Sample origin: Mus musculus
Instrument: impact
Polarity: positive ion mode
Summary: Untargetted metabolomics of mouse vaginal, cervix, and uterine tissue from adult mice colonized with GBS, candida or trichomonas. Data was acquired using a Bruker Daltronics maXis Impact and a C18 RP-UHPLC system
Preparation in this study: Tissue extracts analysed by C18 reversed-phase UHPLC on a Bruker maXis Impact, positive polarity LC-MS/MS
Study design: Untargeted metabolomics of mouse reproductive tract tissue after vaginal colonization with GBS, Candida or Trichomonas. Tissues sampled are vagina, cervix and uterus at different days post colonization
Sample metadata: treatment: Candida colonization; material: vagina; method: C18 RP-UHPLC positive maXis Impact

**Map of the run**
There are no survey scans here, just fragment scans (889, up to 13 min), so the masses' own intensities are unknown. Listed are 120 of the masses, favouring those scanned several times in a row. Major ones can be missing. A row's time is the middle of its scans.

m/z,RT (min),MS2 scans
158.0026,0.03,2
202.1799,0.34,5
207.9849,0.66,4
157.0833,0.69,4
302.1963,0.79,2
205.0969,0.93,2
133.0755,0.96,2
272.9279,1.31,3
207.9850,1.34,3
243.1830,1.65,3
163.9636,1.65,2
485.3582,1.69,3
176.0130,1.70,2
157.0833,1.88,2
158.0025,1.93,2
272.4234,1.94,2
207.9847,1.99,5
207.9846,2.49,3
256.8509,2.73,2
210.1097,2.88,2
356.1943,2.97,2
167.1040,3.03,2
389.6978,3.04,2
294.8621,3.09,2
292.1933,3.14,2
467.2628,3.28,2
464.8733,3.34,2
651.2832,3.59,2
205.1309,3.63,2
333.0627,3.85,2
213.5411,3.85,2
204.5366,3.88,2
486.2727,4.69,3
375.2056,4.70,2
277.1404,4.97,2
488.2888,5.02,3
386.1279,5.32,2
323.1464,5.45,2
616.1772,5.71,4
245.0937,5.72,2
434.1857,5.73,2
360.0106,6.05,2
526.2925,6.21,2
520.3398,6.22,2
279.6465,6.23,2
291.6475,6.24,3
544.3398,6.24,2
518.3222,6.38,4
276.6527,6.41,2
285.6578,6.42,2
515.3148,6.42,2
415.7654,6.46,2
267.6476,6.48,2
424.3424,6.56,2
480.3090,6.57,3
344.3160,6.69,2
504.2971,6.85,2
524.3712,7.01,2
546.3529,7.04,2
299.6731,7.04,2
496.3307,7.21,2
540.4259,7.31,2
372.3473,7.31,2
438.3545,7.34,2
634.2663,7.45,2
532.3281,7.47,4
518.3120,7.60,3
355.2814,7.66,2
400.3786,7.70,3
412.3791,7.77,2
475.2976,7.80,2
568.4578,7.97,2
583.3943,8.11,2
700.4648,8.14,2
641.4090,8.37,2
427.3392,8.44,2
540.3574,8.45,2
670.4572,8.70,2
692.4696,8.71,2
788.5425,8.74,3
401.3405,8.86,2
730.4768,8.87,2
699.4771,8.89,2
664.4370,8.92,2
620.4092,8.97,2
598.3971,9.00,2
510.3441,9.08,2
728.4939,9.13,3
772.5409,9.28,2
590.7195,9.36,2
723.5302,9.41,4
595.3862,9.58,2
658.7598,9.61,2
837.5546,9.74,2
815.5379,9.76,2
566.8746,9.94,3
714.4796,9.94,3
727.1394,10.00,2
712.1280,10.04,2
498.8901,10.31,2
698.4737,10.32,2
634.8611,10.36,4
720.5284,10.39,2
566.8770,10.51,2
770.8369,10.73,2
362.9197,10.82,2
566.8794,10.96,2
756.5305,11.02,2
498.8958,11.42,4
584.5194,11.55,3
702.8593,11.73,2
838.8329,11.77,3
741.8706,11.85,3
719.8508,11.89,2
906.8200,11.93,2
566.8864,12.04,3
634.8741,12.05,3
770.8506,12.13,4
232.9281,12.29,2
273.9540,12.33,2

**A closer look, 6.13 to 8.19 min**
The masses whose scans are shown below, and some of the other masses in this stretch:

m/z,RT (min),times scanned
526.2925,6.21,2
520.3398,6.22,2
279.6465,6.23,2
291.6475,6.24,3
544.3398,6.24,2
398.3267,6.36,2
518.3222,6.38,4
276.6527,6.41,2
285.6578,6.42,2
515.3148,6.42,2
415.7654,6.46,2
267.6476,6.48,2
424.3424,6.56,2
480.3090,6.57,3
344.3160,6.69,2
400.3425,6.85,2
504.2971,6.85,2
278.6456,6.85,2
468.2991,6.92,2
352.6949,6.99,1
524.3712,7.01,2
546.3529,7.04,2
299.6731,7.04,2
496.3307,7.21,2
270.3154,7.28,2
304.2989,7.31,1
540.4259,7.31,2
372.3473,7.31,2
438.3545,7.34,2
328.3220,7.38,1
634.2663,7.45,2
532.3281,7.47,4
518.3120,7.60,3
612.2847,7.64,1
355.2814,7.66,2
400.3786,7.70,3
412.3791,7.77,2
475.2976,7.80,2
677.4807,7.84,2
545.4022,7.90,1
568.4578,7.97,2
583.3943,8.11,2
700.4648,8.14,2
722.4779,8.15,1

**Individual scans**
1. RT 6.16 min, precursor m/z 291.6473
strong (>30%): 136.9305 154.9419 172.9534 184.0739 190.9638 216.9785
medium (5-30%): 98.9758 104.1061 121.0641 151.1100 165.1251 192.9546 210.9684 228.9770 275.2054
Reads as inorganic or metal-containing ion.

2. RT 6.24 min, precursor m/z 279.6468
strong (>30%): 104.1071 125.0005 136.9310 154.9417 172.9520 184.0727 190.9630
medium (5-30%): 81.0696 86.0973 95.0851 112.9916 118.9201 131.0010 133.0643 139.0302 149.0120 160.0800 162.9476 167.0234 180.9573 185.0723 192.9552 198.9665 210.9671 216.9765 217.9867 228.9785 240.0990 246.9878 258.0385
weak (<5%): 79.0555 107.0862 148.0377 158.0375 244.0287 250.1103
No formula scored well. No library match.

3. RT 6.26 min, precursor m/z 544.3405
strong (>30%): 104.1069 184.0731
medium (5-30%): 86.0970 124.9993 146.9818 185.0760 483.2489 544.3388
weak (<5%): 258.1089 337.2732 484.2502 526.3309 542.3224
Likely the lipid LPC 20:4 (C28H50NO7P, [M+H]+).
Assigned peaks:
- 544.3388 = C28H51NO7P+ precursor
- 184.0731 = C5H15NO4P+
- 124.9993 = C2H6O4P+
- 104.1069 = C5H14NO+
- 86.0970 = C5H12N+

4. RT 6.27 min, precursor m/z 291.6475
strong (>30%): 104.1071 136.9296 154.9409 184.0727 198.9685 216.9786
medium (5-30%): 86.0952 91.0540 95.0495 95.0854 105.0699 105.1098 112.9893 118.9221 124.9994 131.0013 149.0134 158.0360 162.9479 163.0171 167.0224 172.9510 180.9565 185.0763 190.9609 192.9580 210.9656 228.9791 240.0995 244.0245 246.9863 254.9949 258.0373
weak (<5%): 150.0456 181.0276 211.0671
Low-mass fragments fit 91.0540 C7H7+. No formula scored well. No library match.

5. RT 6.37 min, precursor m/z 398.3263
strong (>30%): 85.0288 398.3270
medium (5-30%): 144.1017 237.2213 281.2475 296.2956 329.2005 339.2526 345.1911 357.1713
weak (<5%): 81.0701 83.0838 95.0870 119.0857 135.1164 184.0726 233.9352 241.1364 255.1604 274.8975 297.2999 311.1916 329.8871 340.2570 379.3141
Level 3: CAR 16:1 | C23H43NO4 | [M+H]+.
Assigned peaks:
- 398.3270 = C23H44NO4+ precursor
- 339.2526 = C20H35O4+ (C3H9N lost)
- 296.2956 = C19H38NO+
- 281.2475 = C18H33O2+
- 237.2213 = C16H29O+
- 144.1017 = C7H14NO2+
- 135.1164 = C10H15+
- 85.0288 = C4H5O2+
- 81.0701 = C6H9+

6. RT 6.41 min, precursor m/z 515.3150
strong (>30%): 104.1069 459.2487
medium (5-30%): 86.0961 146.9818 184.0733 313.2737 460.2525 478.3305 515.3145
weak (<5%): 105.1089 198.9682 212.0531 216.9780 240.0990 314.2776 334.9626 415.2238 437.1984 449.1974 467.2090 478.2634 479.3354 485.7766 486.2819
Low-mass fragments fit 104.1069 C5H14NO+, 86.0961 C5H12N+. Often a marker: 104.1069 (choline); isomers are possible. No formula scored well. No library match.

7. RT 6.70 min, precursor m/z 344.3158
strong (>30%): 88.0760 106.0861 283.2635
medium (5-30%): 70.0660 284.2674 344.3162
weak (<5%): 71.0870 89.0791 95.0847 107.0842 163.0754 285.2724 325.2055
[M+H]+ of C20H41NO3; a weak lead is N,N-bis(2-hydroxyethyl)hexadecanamide, CCCCCCCCCCCCCCCC(=O)N(CCO)CCO or something close to it.
Possible structures for C20H41NO3 [M+H]+ (probability):
- N,N-bis(2-hydroxyethyl)hexadecanamide, CCCCCCCCCCCCCCCC(=O)N(CCO)CCO: 0.23
- 2-(2-hydroxyethylamino)ethyl hexadecanoate, CCCCCCCCCCCCCCCC(=O)OCCNCCO (in silico): 0.05
- not listed: 0.72
Assigned peaks:
- 344.3162 = C20H42NO3+ precursor
- 283.2635 = C18H35O2+ (C2H7NO lost)
- 106.0861 = C4H12NO2+
- 88.0760 = C4H10NO+

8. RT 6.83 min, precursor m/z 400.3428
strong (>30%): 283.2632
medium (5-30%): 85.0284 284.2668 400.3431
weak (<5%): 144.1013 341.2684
The ion is C23H46NO4+.
Assigned peaks:
- 400.3431 = C23H46NO4+ precursor
- 341.2684 = C20H37O4+ (C3H9N lost)
- 283.2632 = C18H35O2+
- 144.1013 = C7H14NO2+
- 85.0284 = C4H5O2+

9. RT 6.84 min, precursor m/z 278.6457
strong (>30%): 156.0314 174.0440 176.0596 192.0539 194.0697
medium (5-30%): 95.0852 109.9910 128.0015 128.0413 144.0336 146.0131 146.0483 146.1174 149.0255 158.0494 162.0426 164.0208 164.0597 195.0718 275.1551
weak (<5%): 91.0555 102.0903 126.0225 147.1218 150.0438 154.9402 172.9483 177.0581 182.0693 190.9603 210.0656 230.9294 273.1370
No formula scored well. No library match.

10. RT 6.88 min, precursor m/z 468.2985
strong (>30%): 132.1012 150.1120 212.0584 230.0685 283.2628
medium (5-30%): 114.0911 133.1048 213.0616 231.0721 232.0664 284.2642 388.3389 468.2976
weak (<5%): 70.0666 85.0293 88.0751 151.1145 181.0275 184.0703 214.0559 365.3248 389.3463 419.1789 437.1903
Ion C22H46NO7S+, likely [M+H]+ of C22H45NO7S; structure open.
Possible structures for C22H45NO7S [M+H]+ (probability):
- CCCCCCCCCCCCCCCC(=O)OCCN(CCO)CCOS(=O)(=O)O (in silico): 0.22
- not listed: 0.78
Assigned peaks:
- 468.2976 = C22H46NO7S+ precursor
- 283.2628 = C18H35O2+
- 230.0685 = C6H16NO6S+
- 212.0584 = C6H14NO5S+
- 150.1120 = C6H16NO3+
- 132.1012 = C6H14NO2+
- 114.0911 = C6H12NO+

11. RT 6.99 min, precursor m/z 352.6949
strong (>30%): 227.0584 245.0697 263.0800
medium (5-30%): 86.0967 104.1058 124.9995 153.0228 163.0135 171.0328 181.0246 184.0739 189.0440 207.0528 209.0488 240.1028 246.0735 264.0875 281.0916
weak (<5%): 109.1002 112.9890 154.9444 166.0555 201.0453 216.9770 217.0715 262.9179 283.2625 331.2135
Low-mass fragments fit 104.1058 C5H14NO+, 86.0967 C5H12N+. No formula scored well. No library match.

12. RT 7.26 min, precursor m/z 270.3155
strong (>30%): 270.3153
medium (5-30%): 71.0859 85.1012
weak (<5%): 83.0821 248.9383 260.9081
The ion is C18H40N+. Likely class: Organonitrogen compounds.
Assigned peaks:
- 270.3153 = C18H40N+ precursor
- 85.1012 = C6H13+
- 71.0859 = C5H11+

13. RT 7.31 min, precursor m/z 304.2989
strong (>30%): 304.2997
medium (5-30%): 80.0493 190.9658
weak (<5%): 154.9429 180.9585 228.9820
The ion is C21H38N+. Likely class: Pyridines and derivatives.
Assigned peaks:
- 304.2997 = C21H38N+ precursor
- 80.0493 = C5H6N+

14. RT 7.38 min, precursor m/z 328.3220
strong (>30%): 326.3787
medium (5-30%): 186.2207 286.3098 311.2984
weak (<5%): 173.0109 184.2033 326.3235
Tentative composition C20H42NO2+. Some main peaks are unassigned, so the spectrum may be mixed.

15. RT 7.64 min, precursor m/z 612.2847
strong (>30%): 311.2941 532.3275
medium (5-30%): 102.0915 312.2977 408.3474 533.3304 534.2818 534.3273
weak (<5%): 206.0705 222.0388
Precursor loses SO3 to 532.3275. Low-mass fragments fit 102.0915 C5H12NO+. No formula scored well. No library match.

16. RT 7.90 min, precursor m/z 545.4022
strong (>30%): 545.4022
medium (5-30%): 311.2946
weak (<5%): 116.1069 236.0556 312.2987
[M+Na]+ of C28H58O8; a weak lead is CCCCCCCCCCCCCCOCCOCCOCCOCCOCCOCCOCCO or something close to it. This ion alone may not settle the call.
Assigned peaks:
- 545.4022 = C28H58NaO8+ precursor
- 311.2946 = C20H39O2+

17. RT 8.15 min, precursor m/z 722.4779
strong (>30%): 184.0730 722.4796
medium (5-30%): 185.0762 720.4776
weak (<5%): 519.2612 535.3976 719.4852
[M+H]+ of PC 32:6, C40H68NO8P (rule-based lipid annotation).
Assigned peaks:
- 184.0730 = C5H15NO4P+

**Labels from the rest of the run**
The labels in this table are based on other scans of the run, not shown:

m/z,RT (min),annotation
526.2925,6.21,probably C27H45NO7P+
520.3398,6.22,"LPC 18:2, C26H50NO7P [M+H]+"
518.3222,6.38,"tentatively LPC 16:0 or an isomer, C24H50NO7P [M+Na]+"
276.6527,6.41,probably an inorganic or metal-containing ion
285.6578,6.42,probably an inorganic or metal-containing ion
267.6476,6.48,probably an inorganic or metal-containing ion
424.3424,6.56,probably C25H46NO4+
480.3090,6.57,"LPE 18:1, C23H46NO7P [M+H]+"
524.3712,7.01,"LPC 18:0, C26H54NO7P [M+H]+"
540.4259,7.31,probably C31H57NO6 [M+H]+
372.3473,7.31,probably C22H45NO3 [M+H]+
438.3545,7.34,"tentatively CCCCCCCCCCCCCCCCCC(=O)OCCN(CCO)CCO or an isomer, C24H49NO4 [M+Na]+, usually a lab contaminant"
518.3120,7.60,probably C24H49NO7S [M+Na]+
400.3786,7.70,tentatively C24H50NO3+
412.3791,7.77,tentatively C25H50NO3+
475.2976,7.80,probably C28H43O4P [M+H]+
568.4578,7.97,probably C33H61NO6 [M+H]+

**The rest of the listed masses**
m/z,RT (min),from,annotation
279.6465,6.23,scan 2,no label
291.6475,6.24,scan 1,probably an inorganic or metal-containing ion
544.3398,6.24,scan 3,"likely LPC 20:4, C28H50NO7P [M+H]+"
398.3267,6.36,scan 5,"CAR 16:1, C23H43NO4 [M+H]+"
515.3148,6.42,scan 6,no label
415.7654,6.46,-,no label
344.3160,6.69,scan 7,"tentatively N,N-bis(2-hydroxyethyl)hexadecanamide or an isomer, C20H41NO3 [M+H]+, usually a lab contaminant"
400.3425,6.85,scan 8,C23H46NO4+
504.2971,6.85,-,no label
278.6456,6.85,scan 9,no label
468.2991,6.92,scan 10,probably C22H45NO7S [M+H]+
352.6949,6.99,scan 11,no label
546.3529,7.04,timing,probably [M+Na]+ of the molecule that gives 524.3712 (LPC 18:0)
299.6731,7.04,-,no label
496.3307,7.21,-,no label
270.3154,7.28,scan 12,C18H40N+
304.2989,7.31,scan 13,C21H38N+
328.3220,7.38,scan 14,tentatively C20H42NO2+ (the spectrum may be mixed)
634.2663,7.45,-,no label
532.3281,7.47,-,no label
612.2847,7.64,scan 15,no label
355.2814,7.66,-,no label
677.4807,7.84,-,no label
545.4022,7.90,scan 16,"tentatively CCCCCCCCCCCCCCOCCOCCOCCOCCOCCOCCOCCO or an isomer, C28H58O8 [M+Na]+, usually a lab contaminant"
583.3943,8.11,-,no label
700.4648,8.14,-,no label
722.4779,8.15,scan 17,"PC 32:6, C40H68NO8P [M+H]+"

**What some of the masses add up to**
- At 7.01 min, 2 masses probably come from one molecule, LPC 18:0 (C26H54NO7P): 524.3712 [M+H]+ and 546.3529 [M+Na]+.